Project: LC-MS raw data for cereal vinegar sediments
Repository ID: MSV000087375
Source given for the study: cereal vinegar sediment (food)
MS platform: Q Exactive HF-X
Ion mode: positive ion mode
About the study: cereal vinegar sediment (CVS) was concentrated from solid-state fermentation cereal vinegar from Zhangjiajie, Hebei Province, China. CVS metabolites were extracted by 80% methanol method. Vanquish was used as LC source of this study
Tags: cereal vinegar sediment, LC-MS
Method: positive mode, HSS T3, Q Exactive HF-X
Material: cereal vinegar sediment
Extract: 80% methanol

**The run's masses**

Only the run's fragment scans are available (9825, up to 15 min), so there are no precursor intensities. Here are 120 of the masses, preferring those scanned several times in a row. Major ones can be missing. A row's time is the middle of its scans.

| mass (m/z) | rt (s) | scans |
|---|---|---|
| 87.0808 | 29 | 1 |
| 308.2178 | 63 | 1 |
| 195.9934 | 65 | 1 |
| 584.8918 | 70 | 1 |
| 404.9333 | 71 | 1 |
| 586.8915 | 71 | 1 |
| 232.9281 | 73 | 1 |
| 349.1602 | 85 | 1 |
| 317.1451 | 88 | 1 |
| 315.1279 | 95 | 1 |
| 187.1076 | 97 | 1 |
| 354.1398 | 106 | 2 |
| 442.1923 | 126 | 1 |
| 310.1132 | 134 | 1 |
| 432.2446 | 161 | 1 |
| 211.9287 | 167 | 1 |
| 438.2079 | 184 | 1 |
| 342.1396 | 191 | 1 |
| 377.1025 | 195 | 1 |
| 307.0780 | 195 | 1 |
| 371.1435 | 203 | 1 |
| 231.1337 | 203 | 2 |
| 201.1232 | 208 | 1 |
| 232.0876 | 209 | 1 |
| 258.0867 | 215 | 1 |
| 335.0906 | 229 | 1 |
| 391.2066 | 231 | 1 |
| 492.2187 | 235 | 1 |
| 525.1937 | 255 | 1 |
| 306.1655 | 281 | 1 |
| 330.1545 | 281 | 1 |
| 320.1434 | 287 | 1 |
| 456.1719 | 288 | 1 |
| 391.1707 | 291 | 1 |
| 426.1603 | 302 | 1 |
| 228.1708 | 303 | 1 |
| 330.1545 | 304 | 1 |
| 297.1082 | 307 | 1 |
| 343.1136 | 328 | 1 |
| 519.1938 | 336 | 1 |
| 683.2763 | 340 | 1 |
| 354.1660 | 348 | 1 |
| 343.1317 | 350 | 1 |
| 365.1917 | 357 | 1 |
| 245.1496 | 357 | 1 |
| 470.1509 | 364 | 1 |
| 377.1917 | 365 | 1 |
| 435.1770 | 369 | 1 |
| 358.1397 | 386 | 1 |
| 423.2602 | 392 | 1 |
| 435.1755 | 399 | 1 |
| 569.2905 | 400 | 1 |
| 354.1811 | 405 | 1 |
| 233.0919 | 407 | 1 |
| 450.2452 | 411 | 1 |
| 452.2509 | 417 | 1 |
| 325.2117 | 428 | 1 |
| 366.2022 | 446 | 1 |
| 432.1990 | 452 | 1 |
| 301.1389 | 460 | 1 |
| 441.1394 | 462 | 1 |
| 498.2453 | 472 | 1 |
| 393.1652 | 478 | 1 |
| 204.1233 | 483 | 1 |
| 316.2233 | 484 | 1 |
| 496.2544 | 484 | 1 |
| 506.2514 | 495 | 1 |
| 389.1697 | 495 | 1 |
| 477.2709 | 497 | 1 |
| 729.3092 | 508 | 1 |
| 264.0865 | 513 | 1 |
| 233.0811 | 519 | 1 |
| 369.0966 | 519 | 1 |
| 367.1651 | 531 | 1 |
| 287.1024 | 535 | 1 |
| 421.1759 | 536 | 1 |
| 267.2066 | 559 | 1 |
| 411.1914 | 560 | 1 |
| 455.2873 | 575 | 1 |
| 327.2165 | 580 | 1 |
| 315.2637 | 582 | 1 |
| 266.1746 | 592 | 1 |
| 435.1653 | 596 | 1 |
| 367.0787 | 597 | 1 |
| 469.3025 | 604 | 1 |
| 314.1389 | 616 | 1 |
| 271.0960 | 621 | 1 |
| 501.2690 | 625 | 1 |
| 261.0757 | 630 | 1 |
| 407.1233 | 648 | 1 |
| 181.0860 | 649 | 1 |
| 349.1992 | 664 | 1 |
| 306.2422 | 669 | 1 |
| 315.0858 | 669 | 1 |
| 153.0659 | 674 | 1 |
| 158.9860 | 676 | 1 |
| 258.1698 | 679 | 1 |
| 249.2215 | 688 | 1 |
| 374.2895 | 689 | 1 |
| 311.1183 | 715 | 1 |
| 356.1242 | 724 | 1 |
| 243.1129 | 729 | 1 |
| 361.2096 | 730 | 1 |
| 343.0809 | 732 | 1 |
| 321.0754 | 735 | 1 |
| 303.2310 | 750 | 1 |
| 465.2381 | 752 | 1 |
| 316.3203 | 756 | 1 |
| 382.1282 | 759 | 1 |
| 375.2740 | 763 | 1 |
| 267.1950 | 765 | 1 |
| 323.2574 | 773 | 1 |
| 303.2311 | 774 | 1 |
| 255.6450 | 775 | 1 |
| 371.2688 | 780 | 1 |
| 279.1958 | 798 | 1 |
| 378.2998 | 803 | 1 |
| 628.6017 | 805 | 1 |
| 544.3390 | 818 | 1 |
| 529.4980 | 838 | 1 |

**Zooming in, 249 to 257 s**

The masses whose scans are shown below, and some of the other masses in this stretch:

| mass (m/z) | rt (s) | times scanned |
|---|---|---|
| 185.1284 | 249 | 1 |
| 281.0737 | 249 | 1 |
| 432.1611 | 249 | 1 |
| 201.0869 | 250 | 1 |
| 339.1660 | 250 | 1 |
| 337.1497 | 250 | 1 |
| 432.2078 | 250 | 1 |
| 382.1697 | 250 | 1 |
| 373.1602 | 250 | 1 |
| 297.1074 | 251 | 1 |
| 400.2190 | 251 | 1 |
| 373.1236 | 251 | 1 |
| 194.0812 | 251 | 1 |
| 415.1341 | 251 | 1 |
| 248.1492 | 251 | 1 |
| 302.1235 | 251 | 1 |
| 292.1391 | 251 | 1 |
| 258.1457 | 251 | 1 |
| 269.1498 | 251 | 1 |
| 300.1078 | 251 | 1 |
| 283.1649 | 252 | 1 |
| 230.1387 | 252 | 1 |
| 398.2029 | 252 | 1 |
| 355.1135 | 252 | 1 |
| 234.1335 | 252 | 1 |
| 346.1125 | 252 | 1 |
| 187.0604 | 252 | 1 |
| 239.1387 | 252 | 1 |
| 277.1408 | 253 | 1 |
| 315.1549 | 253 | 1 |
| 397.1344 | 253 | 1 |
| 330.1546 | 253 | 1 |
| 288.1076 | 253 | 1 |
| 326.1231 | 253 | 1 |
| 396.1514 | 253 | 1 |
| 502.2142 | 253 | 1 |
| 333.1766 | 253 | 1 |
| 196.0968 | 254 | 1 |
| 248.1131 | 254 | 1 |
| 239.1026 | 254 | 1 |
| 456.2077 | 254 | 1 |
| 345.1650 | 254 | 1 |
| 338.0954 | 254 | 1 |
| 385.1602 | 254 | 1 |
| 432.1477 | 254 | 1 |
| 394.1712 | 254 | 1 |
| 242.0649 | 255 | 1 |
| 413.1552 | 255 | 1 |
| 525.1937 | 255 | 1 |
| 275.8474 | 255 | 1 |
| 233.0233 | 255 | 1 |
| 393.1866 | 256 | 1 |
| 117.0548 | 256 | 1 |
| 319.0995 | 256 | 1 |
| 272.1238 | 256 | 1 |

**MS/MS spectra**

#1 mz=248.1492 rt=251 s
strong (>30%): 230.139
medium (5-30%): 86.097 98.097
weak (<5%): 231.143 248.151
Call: Composition C11H22NO5+; not identified further. Estimated probability 1.00.
Peak formulas, by exact mass: 248.151 precursor; 230.139 C11H20NO4+; 98.097 C6H12N+; 86.097 C5H12N+

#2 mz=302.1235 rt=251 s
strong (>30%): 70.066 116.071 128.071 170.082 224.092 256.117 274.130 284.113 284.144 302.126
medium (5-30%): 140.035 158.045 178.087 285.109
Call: Composition C13H20NO7+; not identified further. Estimated probability 0.99. Likely class: Carboxylic acids and derivatives.
Peak formulas, by exact mass: 302.126 precursor; 284.113 C13H18NO6+; 274.130 C12H20NO6+; 224.092 C11H14NO4+; 178.087 C10H12NO2+; 170.082 C8H12NO3+; 158.045 C6H8NO4+; 140.035 C6H6NO3+; 128.071 C6H10NO2+; 116.071 C5H10NO2+; 70.066 C4H8N+

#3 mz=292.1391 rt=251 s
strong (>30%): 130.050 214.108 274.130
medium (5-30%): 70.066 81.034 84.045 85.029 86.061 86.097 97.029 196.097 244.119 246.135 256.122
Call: Ion C12H22NO7+, likely [M+H]+ of C12H21NO7; structure open. Estimated probability 0.73.
Peak formulas, by exact mass: 274.130 C12H20NO6+; 246.135 C11H20NO5+; 244.119 C11H18NO5+; 214.108 C10H16NO4+; 196.097 C10H14NO3+; 130.050 C5H8NO3+; 97.029 C5H5O2+; 86.097 C5H12N+; 86.061 C4H8NO+; 85.029 C4H5O2+; 84.045 C4H6NO+; 81.034 C5H5O+; 70.066 C4H8N+

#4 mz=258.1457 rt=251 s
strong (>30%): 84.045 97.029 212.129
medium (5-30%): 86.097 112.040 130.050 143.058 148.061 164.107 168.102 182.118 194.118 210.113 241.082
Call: By mass alone: 164.107 C10H14NO+, 130.050 C5H8NO3+, 112.040 C5H6NO2+, 97.029 C5H5O2+, 86.097 C5H12N+, 84.045 C4H6NO+. Possible markers: 86.097 (leucine or isoleucine immonium), 84.045 (glutamate or glutamine fragment). No confident formula. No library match.

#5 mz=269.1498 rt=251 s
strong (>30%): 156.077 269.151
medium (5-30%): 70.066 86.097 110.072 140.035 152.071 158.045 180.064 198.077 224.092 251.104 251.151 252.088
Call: Ion formula probably C13H21N2O4+. This ion alone may not settle the call.

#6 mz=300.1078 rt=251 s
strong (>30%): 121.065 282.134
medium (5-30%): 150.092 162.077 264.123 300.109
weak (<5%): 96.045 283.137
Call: Composition C13H18NO7+; not identified further. This ion alone may not settle the call. Some main peaks are unassigned, so the spectrum may be mixed.

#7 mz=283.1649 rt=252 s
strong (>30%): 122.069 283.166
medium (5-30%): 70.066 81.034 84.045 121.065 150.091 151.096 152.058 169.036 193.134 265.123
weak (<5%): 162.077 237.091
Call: Ion formula probably C14H23N2O4+. This ion alone may not settle the call. Estimated probability 0.66.
Peak formulas, by exact mass: 283.166 precursor; 193.134 C11H17N2O+; 162.077 C6H12NO4+; 150.091 C9H12NO+; 121.065 C8H9O+; 84.045 C4H6NO+; 81.034 C5H5O+; 70.066 C4H8N+

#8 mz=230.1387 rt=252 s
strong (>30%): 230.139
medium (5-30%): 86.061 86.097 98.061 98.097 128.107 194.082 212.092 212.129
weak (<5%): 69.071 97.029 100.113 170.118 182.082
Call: Composition C11H20NO4+; not identified further. Estimated probability 0.99.
Peak formulas, by exact mass: 230.139 precursor; 212.129 C11H18NO3+; 182.082 C9H12NO3+; 170.118 C9H16NO2+; 128.107 C7H14NO+; 100.113 C6H14N+; 98.097 C6H12N+; 98.061 C5H8NO+; 97.029 C5H5O2+; 86.097 C5H12N+; 86.061 C4H8NO+; 69.071 C5H9+

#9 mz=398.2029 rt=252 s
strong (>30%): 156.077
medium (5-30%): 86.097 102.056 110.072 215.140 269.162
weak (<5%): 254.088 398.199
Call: Tentatively CC(C)CC(NC(=O)C(N)CCC(=O)O)C(=O)NC(Cc1cnc[nH]1)C(=O)O or a related isomer (C17H27N5O6, [M+H]+). Estimated probability 0.51.
Peak formulas, by exact mass: 269.162 C12H21N4O3+; 215.140 C10H19N2O3+; 156.077 C6H10N3O2+; 110.072 C5H8N3+; 102.056 C4H8NO2+; 86.097 C5H12N+

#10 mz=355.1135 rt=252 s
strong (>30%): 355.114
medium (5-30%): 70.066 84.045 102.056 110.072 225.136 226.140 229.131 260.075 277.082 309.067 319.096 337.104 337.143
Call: Losses from the precursor: H2O to 337.104. By mass alone: 110.072 C5H8N3+, 102.056 C4H8NO2+, 84.045 C4H6NO+, 70.066 C4H8N+. Possible markers: 110.072 (histidine immonium), 84.045 (glutamate or glutamine fragment), 70.066 (proline immonium). No confident formula. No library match.

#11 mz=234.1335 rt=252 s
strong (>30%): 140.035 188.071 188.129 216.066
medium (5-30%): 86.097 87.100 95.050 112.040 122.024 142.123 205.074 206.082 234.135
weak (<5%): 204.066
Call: Tentatively CC(C)CC(NC(C(=O)O)C(C)O)C(=O)O or a related isomer (C10H19NO5, [M+H]+). Some main peaks are unassigned, so the spectrum may be mixed.

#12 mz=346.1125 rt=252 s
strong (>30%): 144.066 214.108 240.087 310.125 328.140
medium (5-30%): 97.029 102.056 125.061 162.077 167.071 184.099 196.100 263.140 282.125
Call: By mass alone: 167.071 C9H11O3+, 144.066 C6H10NO3+, 125.061 C7H9O2+, 102.056 C4H8NO2+, 97.029 C5H5O2+. No confident formula. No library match.

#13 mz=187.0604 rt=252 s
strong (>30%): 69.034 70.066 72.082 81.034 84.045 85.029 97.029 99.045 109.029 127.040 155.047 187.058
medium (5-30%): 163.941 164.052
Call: Losses from the precursor: C2H4O2 to 127.040. By mass alone: 127.040 C6H7O3+, 109.029 C6H5O2+, 99.045 C5H7O2+, 97.029 C5H5O2+, 85.029 C4H5O2+, 84.045 C4H6NO+, 81.034 C5H5O+, 69.034 C4H5O+. Possible markers: 84.045 (glutamate or glutamine fragment). No confident formula. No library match.

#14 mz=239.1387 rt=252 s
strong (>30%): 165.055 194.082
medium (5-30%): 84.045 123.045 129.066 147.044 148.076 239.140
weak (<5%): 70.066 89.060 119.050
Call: Tentatively NCCCNC(Cc1ccc(O)cc1)C(=O)O or a related isomer (C12H18N2O3, [M+H]+). Estimated probability 0.70. Likely class: Carboxylic acids and derivatives.
Peak formulas, by exact mass: 239.140 precursor; 194.082 C10H12NO3+; 165.055 C9H9O3+; 148.076 C9H10NO+; 147.044 C9H7O2+; 129.066 C5H9N2O2+; 123.045 C7H7O2+; 119.050 C8H7O+; 84.045 C4H6NO+
Chance of each structure for C12H18N2O3 [M+H]+: NCCCNC(Cc1ccc(O)cc1)C(=O)O 0.49; none of these 0.51

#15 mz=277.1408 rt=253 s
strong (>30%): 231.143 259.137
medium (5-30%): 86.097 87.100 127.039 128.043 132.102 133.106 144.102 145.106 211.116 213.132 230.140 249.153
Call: By mass alone: 144.102 C7H14NO2+, 132.102 C6H14NO2+, 127.039 C6H7O3+, 86.097 C5H12N+. Possible markers: 86.097 (leucine or isoleucine immonium). No confident formula. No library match.

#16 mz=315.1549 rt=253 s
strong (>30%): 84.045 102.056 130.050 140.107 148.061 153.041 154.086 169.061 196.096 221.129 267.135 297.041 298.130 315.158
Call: Ion formula probably C14H23N2O6+. A better scan would help confirm this. Estimated probability 0.82.
Peak formulas, by exact mass: 315.158 precursor; 298.130 C14H20NO6+; 267.135 C13H19N2O4+; 221.129 C12H17N2O2+; 169.061 C7H9N2O3+; 154.086 C8H12NO2+; 148.061 C5H10NO4+; 140.107 C8H14NO+; 130.050 C5H8NO3+; 102.056 C4H8NO2+; 84.045 C4H6NO+

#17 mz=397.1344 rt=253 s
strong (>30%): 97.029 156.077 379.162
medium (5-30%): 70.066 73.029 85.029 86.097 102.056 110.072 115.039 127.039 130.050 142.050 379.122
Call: Losses from the precursor: C12H20O10 to 73.029. By mass alone: 156.077 C6H10N3O2+, 142.050 C6H8NO3+, 130.050 C5H8NO3+, 115.039 C5H7O3+, 110.072 C5H8N3+, 102.056 C4H8NO2+, 97.029 C5H5O2+, 86.097 C5H12N+, 85.029 C4H5O2+, 73.029 C3H5O2+, 70.066 C4H8N+. Possible markers: 110.072 (histidine immonium), 86.097 (leucine or isoleucine immonium). No confident formula. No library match.

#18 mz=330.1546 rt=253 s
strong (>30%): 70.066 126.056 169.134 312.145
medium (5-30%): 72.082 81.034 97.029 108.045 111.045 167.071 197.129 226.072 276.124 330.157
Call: Ion C15H24NO7+, likely [M+H]+ of C15H23NO7; structure open. Estimated probability 0.86.
Peak formulas, by exact mass: 330.157 precursor; 312.145 C15H22NO6+; 276.124 C15H18NO4+; 226.072 C10H12NO5+; 167.071 C9H11O3+; 126.056 C6H8NO2+; 111.045 C6H7O2+; 108.045 C6H6NO+; 97.029 C5H5O2+; 81.034 C5H5O+; 72.082 C4H10N+; 70.066 C4H8N+

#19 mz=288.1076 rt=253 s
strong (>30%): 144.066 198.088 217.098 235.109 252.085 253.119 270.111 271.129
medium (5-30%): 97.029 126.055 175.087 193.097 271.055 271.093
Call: Ion formula probably C12H18NO7+. This ion alone may not settle the call.

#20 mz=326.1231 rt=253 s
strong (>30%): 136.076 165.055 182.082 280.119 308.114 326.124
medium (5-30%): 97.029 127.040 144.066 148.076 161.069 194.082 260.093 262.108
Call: Likely N-Fructosyl tyrosine, O=C(O)C(Cc1ccc(O)cc1)NCC1(O)OC(CO)C(O)C1O or a close isomer (C15H21NO8, [M+H-H2O]+). Estimated probability 0.72. Likely class: Carboxylic acids and derivatives.
Peak formulas, by exact mass: 326.124 precursor; 308.114 C15H18NO6+; 280.119 C14H18NO5+; 262.108 C14H16NO4+; 260.093 C14H14NO4+; 194.082 C10H12NO3+; 182.082 C9H12NO3+; 165.055 C9H9O3+; 148.076 C9H10NO+; 144.066 C6H10NO3+; 136.076 C8H10NO+; 127.040 C6H7O3+; 97.029 C5H5O2+
Chance of each structure for C15H21NO8 [M+H-H2O]+: N-Fructosyl tyrosine, O=C(O)C(Cc1ccc(O)cc1)NCC1(O)OC(CO)C(O)C1O 0.25; N-(1-deoxy-fructopyranos-1-yl)-tyrosine betaine, O=C(O)C(Cc1ccc(O)cc1)NCC1(O)OCC(O)C(O)C1O 0.12; O=C(O)C(Cc1ccc(O)cc1)NCC(=O)C(O)C(O)C(O)CO 0.08; O=C(O)C(Cc1ccc(O)cc1)NC1(CO)OC(CO)C(O)C1O 0.07; none of these 0.48

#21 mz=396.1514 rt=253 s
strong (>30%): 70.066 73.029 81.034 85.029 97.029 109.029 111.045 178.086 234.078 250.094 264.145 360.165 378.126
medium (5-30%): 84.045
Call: Losses from the precursor: C6H10O4 to 250.094. By mass alone: 111.045 C6H7O2+, 109.029 C6H5O2+, 97.029 C5H5O2+, 85.029 C4H5O2+, 84.045 C4H6NO+, 81.034 C5H5O+, 73.029 C3H5O2+, 70.066 C4H8N+. Possible markers: 84.045 (glutamate or glutamine fragment), 70.066 (proline immonium). No confident formula. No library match.

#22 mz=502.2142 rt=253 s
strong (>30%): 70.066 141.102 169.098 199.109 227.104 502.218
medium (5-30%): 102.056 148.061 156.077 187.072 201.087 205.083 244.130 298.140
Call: Ion C20H32N5O10+, likely [M+H]+ of C20H31N5O10; structure open. Estimated probability 0.98. Likely class: Polypeptides.
Peak formulas, by exact mass: 502.218 precursor; 298.140 C13H20N3O5+; 244.130 C10H18N3O4+; 227.104 C10H15N2O4+; 205.083 C7H13N2O5+; 201.087 C6H11N5O3+•; 199.109 C9H15N2O3+; 187.072 C7H11N2O4+; 169.098 C8H13N2O2+; 156.077 C6H10N3O2+; 148.061 C5H10NO4+; 141.102 C7H13N2O+; 102.056 C4H8NO2+; 70.066 C4H8N+

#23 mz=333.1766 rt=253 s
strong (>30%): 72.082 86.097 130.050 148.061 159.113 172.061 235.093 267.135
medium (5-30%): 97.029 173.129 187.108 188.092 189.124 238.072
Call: By mass alone: 159.113 C7H15N2O2+, 130.050 C5H8NO3+, 97.029 C5H5O2+, 86.097 C5H12N+, 72.082 C4H10N+. Possible markers: 86.097 (leucine or isoleucine immonium). No confident formula. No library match.

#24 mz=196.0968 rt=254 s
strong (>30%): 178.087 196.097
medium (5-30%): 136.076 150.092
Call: Composition C10H14NO3+; not identified further. Estimated probability 1.00.
Peak formulas, by exact mass: 196.097 precursor; 178.087 C10H12NO2+; 150.092 C9H12NO+; 136.076 C8H10NO+

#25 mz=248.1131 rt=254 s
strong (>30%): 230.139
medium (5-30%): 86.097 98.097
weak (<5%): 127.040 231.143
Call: Ion C10H18NO6+, likely [M+H]+ of C10H17NO6; structure open. Some main peaks are unassigned, so the spectrum may be mixed.

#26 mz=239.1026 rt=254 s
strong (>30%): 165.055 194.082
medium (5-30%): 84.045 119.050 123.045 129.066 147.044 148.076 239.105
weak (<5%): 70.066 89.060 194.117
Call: Composition C11H15N2O4+; not identified further. Estimated probability 1.00.
Peak formulas, by exact mass: 239.105 precursor; 194.082 C10H12NO3+; 165.055 C9H9O3+; 148.076 C9H10NO+; 147.044 C9H7O2+; 129.066 C5H9N2O2+; 123.045 C7H7O2+; 119.050 C8H7O+; 84.045 C4H6NO+; 70.066 C4H8N+

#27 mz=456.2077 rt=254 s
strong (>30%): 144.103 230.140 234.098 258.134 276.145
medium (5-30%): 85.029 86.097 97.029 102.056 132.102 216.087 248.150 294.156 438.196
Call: Composition C18H34NO12+; not identified further. Estimated probability 1.00.
Peak formulas, by exact mass: 294.156 C12H24NO7+; 276.145 C12H22NO6+; 258.134 C12H20NO5+; 248.150 C11H22NO5+; 234.098 C9H16NO6+; 230.140 C11H20NO4+; 216.087 C9H14NO5+; 144.103 C7H14NO2+; 132.102 C6H14NO2+; 102.056 C4H8NO2+; 97.029 C5H5O2+; 86.097 C5H12N+; 85.029 C4H5O2+

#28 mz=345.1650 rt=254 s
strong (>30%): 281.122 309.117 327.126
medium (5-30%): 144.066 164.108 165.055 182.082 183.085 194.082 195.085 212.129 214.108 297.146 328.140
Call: Losses from the precursor: NH3 to 328.140. By mass alone: 164.108 C10H14NO+, 144.066 C6H10NO3+. No confident formula. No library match.

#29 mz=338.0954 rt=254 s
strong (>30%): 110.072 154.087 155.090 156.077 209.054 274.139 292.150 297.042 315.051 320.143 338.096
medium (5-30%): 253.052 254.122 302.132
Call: Ion formula probably C12H17N3NaO7+. This ion alone may not settle the call.

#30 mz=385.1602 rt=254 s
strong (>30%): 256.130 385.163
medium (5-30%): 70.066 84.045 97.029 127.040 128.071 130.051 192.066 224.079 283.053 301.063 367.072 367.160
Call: By mass alone: 130.051 C5H8NO3+, 128.071 C6H10NO2+, 127.040 C6H7O3+, 97.029 C5H5O2+, 84.045 C4H6NO+, 70.066 C4H8N+. Possible markers: 84.045 (glutamate or glutamine fragment), 70.066 (proline immonium). No confident formula. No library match.

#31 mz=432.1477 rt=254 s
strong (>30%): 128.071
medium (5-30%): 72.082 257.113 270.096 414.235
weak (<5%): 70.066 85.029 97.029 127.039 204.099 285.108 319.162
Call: By mass alone: 128.071 C6H10NO2+, 72.082 C4H10N+. No confident formula. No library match.

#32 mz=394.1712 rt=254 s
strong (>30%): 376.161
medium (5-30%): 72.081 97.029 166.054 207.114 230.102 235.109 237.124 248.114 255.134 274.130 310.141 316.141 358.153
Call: Losses from the precursor: H2O to 376.161. By mass alone: 97.029 C5H5O2+, 72.081 C4H10N+. No confident formula. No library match.

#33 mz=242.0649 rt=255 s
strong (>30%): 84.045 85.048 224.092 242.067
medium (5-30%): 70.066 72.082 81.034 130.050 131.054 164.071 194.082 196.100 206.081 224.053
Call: By mass alone: 130.050 C5H8NO3+, 84.045 C4H6NO+, 81.034 C5H5O+, 72.082 C4H10N+, 70.066 C4H8N+. Possible markers: 84.045 (glutamate or glutamine fragment). No confident formula. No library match.

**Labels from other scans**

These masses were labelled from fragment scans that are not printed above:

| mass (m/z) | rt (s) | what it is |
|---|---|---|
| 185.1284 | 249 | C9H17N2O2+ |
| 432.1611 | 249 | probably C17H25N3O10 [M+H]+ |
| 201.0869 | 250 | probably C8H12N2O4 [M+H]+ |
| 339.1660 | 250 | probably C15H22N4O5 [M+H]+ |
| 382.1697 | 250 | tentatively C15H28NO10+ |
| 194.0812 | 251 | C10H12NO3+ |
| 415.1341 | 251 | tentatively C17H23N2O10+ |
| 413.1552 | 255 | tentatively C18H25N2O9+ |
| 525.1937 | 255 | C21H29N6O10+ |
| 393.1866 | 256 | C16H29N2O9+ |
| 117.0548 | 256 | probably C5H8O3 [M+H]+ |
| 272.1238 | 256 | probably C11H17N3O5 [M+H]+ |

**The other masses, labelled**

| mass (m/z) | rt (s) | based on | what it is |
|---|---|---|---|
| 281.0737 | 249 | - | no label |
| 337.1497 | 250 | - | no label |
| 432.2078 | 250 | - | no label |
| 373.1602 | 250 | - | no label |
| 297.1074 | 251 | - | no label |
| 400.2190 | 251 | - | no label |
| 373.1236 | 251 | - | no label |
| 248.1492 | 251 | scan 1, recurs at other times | C11H22NO5+ (perhaps background, or a peak's tail) |
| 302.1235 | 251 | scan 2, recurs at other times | C13H20NO7+ (perhaps background, or a peak's tail) |
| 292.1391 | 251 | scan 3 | probably C12H21NO7 [M+H]+ |
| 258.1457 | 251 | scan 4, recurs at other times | no label (perhaps background, or a peak's tail) |
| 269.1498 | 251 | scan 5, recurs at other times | tentatively C13H21N2O4+ (perhaps background, or a peak's tail) |
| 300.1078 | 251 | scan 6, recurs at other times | probably C13H18NO7+ (the spectrum may be mixed) (perhaps background, or a peak's tail) |
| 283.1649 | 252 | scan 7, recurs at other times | tentatively C14H23N2O4+ (perhaps background, or a peak's tail) |
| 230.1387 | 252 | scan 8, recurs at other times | C11H20NO4+ (perhaps background, or a peak's tail) |
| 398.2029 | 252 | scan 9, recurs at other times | tentatively CC(C)CC(NC(=O)C(N)CCC(=O)O)C(=O)NC(Cc1cnc[nH]1)C(=O)O or an isomer, C17H27N5O6 [M+H]+ (perhaps background, or a peak's tail) |
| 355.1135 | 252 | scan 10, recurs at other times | no label (perhaps background, or a peak's tail) |
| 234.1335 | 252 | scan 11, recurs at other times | tentatively CC(C)CC(NC(C(=O)O)C(C)O)C(=O)O or an isomer, C10H19NO5 [M+H]+ (the spectrum may be mixed) (perhaps background, or a peak's tail) |
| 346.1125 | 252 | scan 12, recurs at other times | no label (perhaps background, or a peak's tail) |
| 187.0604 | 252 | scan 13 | no label |
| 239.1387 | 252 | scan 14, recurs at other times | tentatively NCCCNC(Cc1ccc(O)cc1)C(=O)O or an isomer, C12H18N2O3 [M+H]+ (perhaps background, or a peak's tail) |
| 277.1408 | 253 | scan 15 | no label |
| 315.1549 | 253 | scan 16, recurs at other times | tentatively C14H23N2O6+ (perhaps background, or a peak's tail) |
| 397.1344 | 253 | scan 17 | no label |
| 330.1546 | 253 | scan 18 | probably C15H23NO7 [M+H]+ |
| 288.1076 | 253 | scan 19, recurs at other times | tentatively C12H18NO7+ (perhaps background, or a peak's tail) |
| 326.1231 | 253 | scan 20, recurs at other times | likely N-Fructosyl tyrosine or an isomer, C15H21NO8 [M+H-H2O]+ (perhaps background, or a peak's tail) |
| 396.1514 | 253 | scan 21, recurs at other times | no label (perhaps background, or a peak's tail) |
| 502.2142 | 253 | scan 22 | probably C20H31N5O10 [M+H]+ |
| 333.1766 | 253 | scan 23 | no label |
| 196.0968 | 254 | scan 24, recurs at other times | C10H14NO3+ (perhaps background, or a peak's tail) |
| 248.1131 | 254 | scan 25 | probably C10H17NO6 [M+H]+ (the spectrum may be mixed) |
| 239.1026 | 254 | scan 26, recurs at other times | C11H15N2O4+ (perhaps background, or a peak's tail) |
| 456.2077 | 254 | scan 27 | C18H34NO12+ |
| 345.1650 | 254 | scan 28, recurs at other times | no label (perhaps background, or a peak's tail) |
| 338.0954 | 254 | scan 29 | tentatively C12H17N3NaO7+ |
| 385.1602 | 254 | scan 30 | no label |
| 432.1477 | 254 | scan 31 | no label |
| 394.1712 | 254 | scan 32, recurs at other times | no label (perhaps background, or a peak's tail) |
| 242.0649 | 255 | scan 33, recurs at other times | no label (perhaps background, or a peak's tail) |
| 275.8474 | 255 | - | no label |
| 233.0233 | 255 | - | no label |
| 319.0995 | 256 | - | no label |